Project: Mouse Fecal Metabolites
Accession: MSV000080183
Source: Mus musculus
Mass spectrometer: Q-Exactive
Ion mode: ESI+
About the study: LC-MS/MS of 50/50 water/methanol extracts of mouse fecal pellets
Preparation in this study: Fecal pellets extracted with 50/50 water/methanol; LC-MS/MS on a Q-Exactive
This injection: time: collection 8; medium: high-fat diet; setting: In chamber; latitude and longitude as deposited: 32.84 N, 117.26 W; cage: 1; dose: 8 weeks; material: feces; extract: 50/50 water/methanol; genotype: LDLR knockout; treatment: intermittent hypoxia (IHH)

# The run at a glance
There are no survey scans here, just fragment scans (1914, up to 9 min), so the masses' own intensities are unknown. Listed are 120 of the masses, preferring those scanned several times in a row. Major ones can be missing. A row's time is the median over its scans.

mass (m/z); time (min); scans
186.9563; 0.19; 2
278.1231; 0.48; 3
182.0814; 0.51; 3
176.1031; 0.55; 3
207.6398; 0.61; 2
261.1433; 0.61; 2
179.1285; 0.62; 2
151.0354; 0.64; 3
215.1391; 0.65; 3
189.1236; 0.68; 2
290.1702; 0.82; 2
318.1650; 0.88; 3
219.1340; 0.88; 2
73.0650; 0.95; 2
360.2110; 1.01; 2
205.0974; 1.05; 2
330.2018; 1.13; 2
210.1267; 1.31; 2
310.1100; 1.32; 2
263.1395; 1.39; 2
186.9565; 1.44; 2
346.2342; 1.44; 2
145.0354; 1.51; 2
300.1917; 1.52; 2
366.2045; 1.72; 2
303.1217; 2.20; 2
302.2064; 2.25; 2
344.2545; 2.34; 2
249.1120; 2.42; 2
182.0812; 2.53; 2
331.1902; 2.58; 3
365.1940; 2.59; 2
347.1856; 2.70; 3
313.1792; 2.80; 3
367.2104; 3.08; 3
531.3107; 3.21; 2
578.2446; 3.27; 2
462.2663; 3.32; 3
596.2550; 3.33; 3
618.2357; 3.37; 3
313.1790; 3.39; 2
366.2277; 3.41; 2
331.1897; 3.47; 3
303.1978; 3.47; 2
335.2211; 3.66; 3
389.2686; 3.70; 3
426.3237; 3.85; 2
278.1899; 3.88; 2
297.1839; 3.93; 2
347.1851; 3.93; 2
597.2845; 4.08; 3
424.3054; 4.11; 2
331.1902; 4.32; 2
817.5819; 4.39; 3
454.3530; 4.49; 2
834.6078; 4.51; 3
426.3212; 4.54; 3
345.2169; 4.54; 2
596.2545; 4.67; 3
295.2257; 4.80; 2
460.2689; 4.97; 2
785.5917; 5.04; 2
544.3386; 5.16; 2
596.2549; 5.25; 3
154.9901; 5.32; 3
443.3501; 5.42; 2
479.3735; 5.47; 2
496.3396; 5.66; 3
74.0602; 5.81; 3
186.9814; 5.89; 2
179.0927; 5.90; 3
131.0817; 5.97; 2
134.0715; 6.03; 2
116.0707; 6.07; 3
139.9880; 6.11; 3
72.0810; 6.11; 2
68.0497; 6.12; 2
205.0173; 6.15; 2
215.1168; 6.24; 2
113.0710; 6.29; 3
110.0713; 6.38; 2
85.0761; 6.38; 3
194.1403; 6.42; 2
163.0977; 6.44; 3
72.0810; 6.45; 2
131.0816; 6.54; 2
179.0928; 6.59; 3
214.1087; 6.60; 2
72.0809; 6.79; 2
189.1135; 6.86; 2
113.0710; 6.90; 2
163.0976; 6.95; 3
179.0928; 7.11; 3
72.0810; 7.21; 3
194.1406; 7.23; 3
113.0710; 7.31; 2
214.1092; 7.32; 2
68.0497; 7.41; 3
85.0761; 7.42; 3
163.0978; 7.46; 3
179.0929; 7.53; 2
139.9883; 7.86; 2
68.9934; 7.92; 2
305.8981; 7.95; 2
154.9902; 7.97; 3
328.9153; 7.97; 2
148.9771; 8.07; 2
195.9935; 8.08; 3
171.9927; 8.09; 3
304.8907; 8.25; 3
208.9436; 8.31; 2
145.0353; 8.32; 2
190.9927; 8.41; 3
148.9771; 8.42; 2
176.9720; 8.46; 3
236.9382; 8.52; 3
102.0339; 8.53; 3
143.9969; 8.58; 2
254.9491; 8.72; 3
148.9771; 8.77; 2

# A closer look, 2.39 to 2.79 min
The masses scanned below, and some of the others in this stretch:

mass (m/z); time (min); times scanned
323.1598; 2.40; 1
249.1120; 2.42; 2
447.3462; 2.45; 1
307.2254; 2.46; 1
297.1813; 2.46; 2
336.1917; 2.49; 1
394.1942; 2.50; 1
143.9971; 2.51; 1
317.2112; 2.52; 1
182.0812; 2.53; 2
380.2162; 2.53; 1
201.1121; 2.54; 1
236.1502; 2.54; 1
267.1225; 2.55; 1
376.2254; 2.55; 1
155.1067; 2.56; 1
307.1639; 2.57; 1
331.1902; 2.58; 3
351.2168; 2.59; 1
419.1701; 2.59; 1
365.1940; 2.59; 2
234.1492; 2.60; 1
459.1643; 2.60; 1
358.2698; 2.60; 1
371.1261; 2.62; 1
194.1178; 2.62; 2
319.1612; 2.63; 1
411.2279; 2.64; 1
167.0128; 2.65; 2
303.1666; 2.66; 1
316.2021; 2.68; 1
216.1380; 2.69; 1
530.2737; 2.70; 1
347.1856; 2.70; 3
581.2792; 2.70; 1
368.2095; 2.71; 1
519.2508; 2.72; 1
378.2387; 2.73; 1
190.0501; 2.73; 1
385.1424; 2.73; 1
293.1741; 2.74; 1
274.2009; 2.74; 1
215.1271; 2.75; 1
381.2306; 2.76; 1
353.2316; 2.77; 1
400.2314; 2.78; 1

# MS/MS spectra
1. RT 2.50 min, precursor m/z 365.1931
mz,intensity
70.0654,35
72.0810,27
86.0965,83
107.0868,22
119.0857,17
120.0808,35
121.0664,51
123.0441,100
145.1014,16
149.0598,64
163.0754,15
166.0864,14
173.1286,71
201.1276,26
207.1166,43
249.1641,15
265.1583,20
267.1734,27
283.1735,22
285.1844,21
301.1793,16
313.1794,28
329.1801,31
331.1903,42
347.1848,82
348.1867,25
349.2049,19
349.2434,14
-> Precursor loses H2O to 347.1848, CH2O2 + H2O to 301.1793. Low-mass fragments fit 145.1014 C11H13+, 120.0808 C8H10N+, 119.0857 C9H11+, 107.0868 C8H11+, 86.0965 C5H12N+, 72.0810 C4H10N+, 70.0654 C4H8N+. No confident formula. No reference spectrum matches.

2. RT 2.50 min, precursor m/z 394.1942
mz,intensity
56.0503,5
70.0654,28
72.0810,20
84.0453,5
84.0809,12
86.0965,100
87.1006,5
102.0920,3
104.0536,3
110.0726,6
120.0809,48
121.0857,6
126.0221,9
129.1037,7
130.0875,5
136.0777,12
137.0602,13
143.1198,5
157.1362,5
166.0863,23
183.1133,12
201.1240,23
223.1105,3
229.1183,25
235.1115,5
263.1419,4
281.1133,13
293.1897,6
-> C19H28N3O6+; most likely C19H27N3O6 as [M+H]+. No structure assigned.
Candidates for C19H27N3O6 [M+H]+, with the chance of each:
  Ile-Asp-Phe, CCC(C)C(N)C(=O)NC(CC(=O)O)C(=O)NC(Cc1ccccc1)C(=O)O 20%
  Leu-Asp-Phe, CC(C)CC(N)C(=O)NC(CC(=O)O)C(=O)NC(Cc1ccccc1)C(=O)O 11%
  none of these 69%
Fragment ions:
  m/z 56.0503 C3H6N+
  m/z 70.0654 C4H8N+
  m/z 72.0810 C4H10N+
  m/z 84.0453 C4H6NO+
  m/z 84.0809 C5H10N+
  m/z 86.0965 C5H12N+
  m/z 120.0809 C8H10N+
  m/z 130.0875 C6H12NO2+
  m/z 137.0602 C8H9O2+
  m/z 166.0863 C9H12NO2+
  m/z 183.1133 C9H15N2O2+
  m/z 201.1240 C9H17N2O3+
  m/z 229.1183 C10H17N2O4+
  m/z 235.1115 C17H15O+
  m/z 281.1133 C13H17N2O5+

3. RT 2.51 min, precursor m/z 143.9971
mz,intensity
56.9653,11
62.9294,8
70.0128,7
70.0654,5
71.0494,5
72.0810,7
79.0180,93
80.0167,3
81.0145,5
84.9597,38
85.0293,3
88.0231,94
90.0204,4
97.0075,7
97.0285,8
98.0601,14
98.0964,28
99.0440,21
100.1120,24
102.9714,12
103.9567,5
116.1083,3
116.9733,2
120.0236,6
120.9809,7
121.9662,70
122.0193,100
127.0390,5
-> Reads as inorganic or metal-containing ion. This scan alone may not settle the call.

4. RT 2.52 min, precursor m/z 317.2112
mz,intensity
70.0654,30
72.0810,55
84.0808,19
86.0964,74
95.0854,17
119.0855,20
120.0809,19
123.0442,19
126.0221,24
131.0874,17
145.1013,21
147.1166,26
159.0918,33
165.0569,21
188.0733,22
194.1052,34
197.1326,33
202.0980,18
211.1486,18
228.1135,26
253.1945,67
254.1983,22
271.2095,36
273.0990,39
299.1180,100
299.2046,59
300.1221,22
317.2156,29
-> Precursor loses CH2O2 + H2O to 253.1945. Low-mass fragments fit 147.1166 C11H15+, 145.1013 C11H13+, 119.0855 C9H11+, 95.0854 C7H11+, 86.0964 C5H12N+, 84.0808 C5H10N+, 72.0810 C4H10N+, 70.0654 C4H8N+. No confident formula. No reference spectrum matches.

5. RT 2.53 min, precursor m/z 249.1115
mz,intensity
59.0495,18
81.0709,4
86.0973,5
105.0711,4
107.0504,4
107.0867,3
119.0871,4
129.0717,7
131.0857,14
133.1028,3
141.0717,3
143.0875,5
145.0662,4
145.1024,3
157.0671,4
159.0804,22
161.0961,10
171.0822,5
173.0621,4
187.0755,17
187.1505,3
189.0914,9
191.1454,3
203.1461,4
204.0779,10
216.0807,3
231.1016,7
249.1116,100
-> Precursor ion composition C14H17O4+; no structure assigned.
Fragment ions:
  m/z 59.0495 C3H7O+
  m/z 81.0709 C6H9+
  m/z 105.0711 C8H9+
  m/z 107.0504 C7H7O+
  m/z 107.0867 C8H11+
  m/z 131.0857 C10H11+
  m/z 145.1024 C11H13+
  m/z 159.0804 C11H11O+ (loss of C3H6O3)
  m/z 161.0961 C11H13O+ (loss of C3H4O3)
  m/z 187.0755 C12H11O2+ (loss of C2H6O2)
  m/z 189.0914 C12H13O2+ (loss of C2H4O2)
  m/z 231.1016 C14H15O3+ (loss of H2O)
  m/z 249.1116 C14H17O4+ precursor

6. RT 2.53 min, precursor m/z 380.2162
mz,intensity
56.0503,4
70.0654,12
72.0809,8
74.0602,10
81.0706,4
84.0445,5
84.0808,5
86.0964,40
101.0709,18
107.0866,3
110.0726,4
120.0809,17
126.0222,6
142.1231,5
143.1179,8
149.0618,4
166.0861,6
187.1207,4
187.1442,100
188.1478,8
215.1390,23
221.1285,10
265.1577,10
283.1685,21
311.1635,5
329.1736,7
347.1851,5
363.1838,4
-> C19H30N3O5+; most likely C19H29N3O5 as [M+H]+. No structure assigned.
Candidates for C19H29N3O5 [M+H]+, with the chance of each:
  Thr-Ile-Phe, CCC(C)C(NC(=O)C(N)C(C)O)C(=O)NC(Cc1ccccc1)C(=O)O 10%
  Thr-Leu-Phe, CC(C)CC(NC(=O)C(N)C(C)O)C(=O)NC(Cc1ccccc1)C(=O)O 6%
  none of these 84%
Fragment ions:
  m/z 70.0654 C4H8N+
  m/z 72.0809 C4H10N+
  m/z 74.0602 C3H8NO+
  m/z 84.0445 C4H6NO+
  m/z 84.0808 C5H10N+
  m/z 86.0964 C5H12N+
  m/z 101.0709 C4H9N2O+
  m/z 120.0809 C8H10N+
  m/z 142.1231 C8H16NO+
  m/z 143.1179 C7H15N2O+
  m/z 166.0861 C9H12NO2+
  m/z 187.1442 C9H19N2O2+
  m/z 215.1390 C10H19N2O3+
  m/z 221.1285 C12H17N2O2+

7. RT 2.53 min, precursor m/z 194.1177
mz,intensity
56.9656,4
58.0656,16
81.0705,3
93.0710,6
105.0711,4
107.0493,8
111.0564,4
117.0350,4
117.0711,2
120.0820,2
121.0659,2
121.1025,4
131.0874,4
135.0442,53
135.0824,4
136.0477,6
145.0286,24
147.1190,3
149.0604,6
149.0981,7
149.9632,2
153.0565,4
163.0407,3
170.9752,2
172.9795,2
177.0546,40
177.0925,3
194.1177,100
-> Best ion formula, uncertain: C11H16NO2+.
Candidates for C11H16NO2 [M]+, with the chance of each:
  (4-carboxyphenyl)methyl-trimethylazanium, C[N+](C)(C)Cc1ccc(C(=O)O)cc1 16%
  none of these 84%
Fragment ions:
  m/z 58.0656 C3H8N+
  m/z 81.0705 C6H9+
  m/z 93.0710 C7H9+
  m/z 105.0711 C8H9+ (loss of C3H7NO2)
  m/z 107.0493 C7H7O+ (loss of C4H9NO)
  m/z 121.1025 C9H13+ (loss of C2H3NO2)
  m/z 135.0442 C8H7O2+ (loss of C3H9N)
  m/z 149.0604 C9H9O2+ (loss of C2H7N)
  m/z 194.1177 C11H16NO2+ precursor

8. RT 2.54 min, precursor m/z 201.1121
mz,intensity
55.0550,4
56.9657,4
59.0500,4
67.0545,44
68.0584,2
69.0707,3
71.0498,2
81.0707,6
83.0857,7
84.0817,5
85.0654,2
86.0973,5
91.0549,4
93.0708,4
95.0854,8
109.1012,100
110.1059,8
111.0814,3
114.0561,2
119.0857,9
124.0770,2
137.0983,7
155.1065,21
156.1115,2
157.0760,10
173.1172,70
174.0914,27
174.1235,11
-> Tentatively Camphoric acid, CC1(C(=O)O)CCC(C(=O)O)C1(C)C (C10H16O4, [M+H]+).
Candidates for C10H16O4 [M+H]+, with the chance of each:
  Camphoric acid, CC1(C(=O)O)CCC(C(=O)O)C1(C)C 62%
  none of these 38%
Fragment ions:
  m/z 67.0545 C5H7+
  m/z 81.0707 C6H9+
  m/z 83.0857 C6H11+
  m/z 95.0854 C7H11+
  m/z 109.1012 C8H13+ (loss of C2H4O4)
  m/z 119.0857 C9H11+
  m/z 155.1065 C9H15O2+ (loss of CH2O2)
  m/z 173.1172 C9H17O3+ (loss of CO)

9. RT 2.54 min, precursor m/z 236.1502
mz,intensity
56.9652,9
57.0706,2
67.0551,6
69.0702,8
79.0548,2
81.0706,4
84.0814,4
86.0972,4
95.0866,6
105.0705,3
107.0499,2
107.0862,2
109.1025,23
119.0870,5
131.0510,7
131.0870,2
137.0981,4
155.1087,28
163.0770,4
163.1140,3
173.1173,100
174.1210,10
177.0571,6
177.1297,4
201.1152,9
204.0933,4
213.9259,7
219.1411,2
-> C10H22NO5+; most likely C10H18O5 as [M+NH4]+. No structure assigned. This scan alone may not settle the call.
Fragment ions:
  m/z 67.0551 C5H7+
  m/z 69.0702 C5H9+
  m/z 95.0866 C7H11+
  m/z 173.1173 C9H17O3+ (loss of CH5NO2)

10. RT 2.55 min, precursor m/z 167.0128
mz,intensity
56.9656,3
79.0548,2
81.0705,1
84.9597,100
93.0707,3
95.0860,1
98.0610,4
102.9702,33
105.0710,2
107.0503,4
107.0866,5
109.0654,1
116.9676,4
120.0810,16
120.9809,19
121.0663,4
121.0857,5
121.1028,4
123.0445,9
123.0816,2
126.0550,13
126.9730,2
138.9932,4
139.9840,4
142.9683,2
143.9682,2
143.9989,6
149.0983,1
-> Likely calcium adduct ion: CaC5H7N2O2+. This scan alone may not settle the call.

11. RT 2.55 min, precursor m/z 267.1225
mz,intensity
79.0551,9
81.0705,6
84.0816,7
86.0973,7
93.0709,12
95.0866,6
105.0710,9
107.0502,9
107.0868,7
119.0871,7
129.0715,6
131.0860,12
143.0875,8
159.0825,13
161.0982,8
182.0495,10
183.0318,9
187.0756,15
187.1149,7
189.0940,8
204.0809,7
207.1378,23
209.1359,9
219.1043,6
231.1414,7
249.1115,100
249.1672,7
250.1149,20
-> The ion is C14H19O5+.
Fragment ions:
  m/z 79.0551 C6H7+
  m/z 81.0705 C6H9+
  m/z 93.0709 C7H9+
  m/z 95.0866 C7H11+
  m/z 105.0710 C8H9+
  m/z 107.0502 C7H7O+
  m/z 107.0868 C8H11+
  m/z 131.0860 C10H11+
  m/z 187.0756 C12H11O2+
  m/z 249.1115 C14H17O4+ (loss of H2O)

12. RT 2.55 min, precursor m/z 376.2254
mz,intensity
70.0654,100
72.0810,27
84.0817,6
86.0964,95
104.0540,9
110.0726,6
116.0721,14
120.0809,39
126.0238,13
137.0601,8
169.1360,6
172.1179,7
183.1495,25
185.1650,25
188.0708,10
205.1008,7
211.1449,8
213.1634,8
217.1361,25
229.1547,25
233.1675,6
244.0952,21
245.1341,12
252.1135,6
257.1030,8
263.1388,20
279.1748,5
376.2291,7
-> C20H30N3O4+; most likely C20H29N3O4 as [M+H]+. No structure assigned.
Fragment ions:
  m/z 70.0654 C4H8N+
  m/z 72.0810 C4H10N+
  m/z 84.0817 C5H10N+
  m/z 86.0964 C5H12N+
  m/z 120.0809 C8H10N+
  m/z 137.0601 C8H9O2+
  m/z 183.1495 C10H19N2O+
  m/z 185.1650 C10H21N2O+
  m/z 188.0708 C11H10NO2+
  m/z 205.1008 C16H13+
  m/z 211.1449 C11H19N2O2+
  m/z 213.1634 C16H21+
  m/z 229.1547 C11H21N2O3+
  m/z 244.0952 C14H14NO3+
  m/z 245.1341 C19H17+
  m/z 263.1388 C14H19N2O3+

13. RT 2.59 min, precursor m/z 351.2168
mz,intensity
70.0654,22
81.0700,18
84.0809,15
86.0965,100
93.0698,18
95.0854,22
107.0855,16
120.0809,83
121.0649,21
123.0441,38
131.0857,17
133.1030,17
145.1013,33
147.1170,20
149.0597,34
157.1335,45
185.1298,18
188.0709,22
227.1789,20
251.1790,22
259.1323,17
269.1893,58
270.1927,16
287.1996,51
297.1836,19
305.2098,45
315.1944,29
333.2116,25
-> Precursor loses 2 H2O to 315.1944, CH2O2 to 305.2098, 3 H2O to 297.1836, CH2O2 + H2O to 287.1996. Low-mass fragments fit 147.1170 C11H15+, 145.1013 C11H13+, 131.0857 C10H11+, 120.0809 C8H10N+, 107.0855 C8H11+, 95.0854 C7H11+, 93.0698 C7H9+, 86.0965 C5H12N+, 84.0809 C5H10N+, 81.0700 C6H9+, 70.0654 C4H8N+. No confident formula. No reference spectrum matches.

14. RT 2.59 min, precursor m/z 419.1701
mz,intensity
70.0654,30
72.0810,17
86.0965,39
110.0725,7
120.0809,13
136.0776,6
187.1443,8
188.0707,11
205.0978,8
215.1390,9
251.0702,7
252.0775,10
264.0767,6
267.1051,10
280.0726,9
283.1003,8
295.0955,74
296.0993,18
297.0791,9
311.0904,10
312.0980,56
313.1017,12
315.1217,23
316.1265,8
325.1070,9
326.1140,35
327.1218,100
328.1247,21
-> Low-mass fragments fit 120.0809 C8H10N+, 86.0965 C5H12N+, 72.0810 C4H10N+, 70.0654 C4H8N+. No confident formula. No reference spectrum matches.

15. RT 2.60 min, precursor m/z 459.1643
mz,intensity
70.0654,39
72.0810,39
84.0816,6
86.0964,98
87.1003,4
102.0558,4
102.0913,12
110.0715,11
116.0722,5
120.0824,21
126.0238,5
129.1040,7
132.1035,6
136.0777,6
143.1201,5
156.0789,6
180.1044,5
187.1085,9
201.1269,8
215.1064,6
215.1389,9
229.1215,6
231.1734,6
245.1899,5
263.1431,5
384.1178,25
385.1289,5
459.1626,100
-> Low-mass fragments fit 86.0964 C5H12N+, 84.0816 C5H10N+, 72.0810 C4H10N+, 70.0654 C4H8N+. No confident formula. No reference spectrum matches.

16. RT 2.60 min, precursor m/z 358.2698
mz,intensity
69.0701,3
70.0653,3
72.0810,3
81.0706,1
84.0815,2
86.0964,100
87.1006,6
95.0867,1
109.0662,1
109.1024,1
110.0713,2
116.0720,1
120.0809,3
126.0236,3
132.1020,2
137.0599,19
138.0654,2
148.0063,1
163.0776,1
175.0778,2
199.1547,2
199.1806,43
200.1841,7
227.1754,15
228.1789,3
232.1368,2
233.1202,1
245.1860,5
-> C18H36N3O4+; most likely C18H35N3O4 as [M+H]+. No structure assigned.
Candidates for C18H35N3O4 [M+H]+, with the chance of each:
  Leu-leu-leu, CC(C)CC(N)C(=O)NC(CC(C)C)C(=O)NC(CC(C)C)C(=O)O 15%
  Ile-Ile-Ile, CCC(C)C(N)C(=O)NC(C(=O)NC(C(=O)O)C(C)CC)C(C)CC 4%
  none of these 81%
Fragment ions:
  m/z 86.0964 C5H12N+
  m/z 137.0599 C8H9O2+
  m/z 199.1806 C11H23N2O+
  m/z 227.1754 C12H23N2O2+
  m/z 245.1860 C12H25N2O3+

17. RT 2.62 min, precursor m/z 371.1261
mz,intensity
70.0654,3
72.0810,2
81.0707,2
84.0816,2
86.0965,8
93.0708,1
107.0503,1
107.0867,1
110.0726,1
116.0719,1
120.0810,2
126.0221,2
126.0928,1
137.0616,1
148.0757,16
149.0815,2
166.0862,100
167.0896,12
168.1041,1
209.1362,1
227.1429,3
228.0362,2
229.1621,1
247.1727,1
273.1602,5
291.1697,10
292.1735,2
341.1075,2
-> Precursor loses SO3 to 291.1697. Low-mass fragments fit 86.0965 C5H12N+. Tentative formulas, best first: C16H23N2O6S+ 0.18. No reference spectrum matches.

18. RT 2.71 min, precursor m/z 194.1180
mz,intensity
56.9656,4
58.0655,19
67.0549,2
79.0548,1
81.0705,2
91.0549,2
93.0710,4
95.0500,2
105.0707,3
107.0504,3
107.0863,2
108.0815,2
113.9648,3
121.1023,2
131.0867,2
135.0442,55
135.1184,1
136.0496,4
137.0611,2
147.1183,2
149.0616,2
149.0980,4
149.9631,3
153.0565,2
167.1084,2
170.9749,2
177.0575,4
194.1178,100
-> C11H16NO2+; most likely C11H15NO2 as [M+H]+. No structure assigned.
Fragment ions:
  m/z 58.0655 C3H8N+
  m/z 93.0710 C7H9+
  m/z 105.0707 C8H9+ (loss of C3H7NO2)
  m/z 107.0504 C7H7O+ (loss of C4H9NO)
  m/z 135.0442 C8H7O2+ (loss of C3H9N)
  m/z 194.1178 C11H16NO2+ precursor

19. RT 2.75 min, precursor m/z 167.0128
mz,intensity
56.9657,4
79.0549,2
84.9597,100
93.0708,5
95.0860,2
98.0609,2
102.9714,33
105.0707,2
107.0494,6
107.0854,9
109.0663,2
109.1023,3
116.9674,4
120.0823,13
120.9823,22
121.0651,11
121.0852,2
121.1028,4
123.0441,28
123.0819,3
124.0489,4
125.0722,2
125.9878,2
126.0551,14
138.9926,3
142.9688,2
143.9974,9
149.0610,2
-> Likely calcium adduct ion: CaC5H7N2O2+. This scan alone may not settle the call.

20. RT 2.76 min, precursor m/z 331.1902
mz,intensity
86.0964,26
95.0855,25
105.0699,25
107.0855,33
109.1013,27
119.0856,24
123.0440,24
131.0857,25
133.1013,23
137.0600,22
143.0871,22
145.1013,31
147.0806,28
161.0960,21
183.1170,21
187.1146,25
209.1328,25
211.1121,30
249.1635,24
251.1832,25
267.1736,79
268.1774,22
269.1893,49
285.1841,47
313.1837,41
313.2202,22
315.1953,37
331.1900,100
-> Precursor loses CH2O2 to 285.1841, CH2O2 + H2O to 267.1736. Low-mass fragments fit 145.1013 C11H13+, 133.1013 C10H13+, 131.0857 C10H11+, 119.0856 C9H11+, 109.1013 C8H13+, 107.0855 C8H11+, 105.0699 C8H9+, 95.0855 C7H11+, 86.0964 C5H12N+. No confident formula. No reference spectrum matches.

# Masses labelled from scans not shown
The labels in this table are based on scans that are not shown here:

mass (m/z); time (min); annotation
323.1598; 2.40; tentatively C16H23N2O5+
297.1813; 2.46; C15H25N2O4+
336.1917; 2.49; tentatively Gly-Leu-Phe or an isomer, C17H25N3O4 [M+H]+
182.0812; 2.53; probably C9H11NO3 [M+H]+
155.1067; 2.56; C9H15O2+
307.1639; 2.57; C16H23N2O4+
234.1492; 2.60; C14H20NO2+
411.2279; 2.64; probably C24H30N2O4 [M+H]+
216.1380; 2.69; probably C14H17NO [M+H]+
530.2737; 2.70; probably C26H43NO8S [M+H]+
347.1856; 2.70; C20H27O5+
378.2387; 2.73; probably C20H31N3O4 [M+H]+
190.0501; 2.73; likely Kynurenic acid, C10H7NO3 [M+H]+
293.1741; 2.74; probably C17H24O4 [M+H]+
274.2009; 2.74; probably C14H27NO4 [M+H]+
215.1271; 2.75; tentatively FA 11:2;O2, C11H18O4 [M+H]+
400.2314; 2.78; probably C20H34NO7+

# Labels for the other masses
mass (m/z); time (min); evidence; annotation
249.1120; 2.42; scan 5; C14H17O4+
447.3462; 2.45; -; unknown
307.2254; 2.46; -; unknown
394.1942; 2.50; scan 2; probably C19H27N3O6 [M+H]+
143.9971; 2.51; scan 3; probably an inorganic or metal-containing ion
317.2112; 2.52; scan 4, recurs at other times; unknown (perhaps background, or a peak's tail)
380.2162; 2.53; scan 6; probably C19H29N3O5 [M+H]+
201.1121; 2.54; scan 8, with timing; tentatively Camphoric acid, C10H16O4 [M+H]+, though it may just be [M+H-H2O]+ of the molecule that gives 236.1502 (C10H18O5)
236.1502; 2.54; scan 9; probably C10H18O5 [M+NH4]+
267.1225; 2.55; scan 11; C14H19O5+
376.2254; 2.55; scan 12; probably C20H29N3O4 [M+H]+
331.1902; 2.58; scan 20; unknown
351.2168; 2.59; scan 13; unknown
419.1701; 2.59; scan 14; unknown
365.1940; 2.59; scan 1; unknown
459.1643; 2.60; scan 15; unknown
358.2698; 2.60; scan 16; probably C18H35N3O4 [M+H]+
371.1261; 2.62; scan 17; unknown
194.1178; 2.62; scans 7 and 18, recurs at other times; probably C11H15NO2 [M+H]+ (perhaps background, or a peak's tail)
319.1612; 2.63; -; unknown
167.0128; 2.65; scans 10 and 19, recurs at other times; probably a calcium adduct ion (perhaps background, or a peak's tail)
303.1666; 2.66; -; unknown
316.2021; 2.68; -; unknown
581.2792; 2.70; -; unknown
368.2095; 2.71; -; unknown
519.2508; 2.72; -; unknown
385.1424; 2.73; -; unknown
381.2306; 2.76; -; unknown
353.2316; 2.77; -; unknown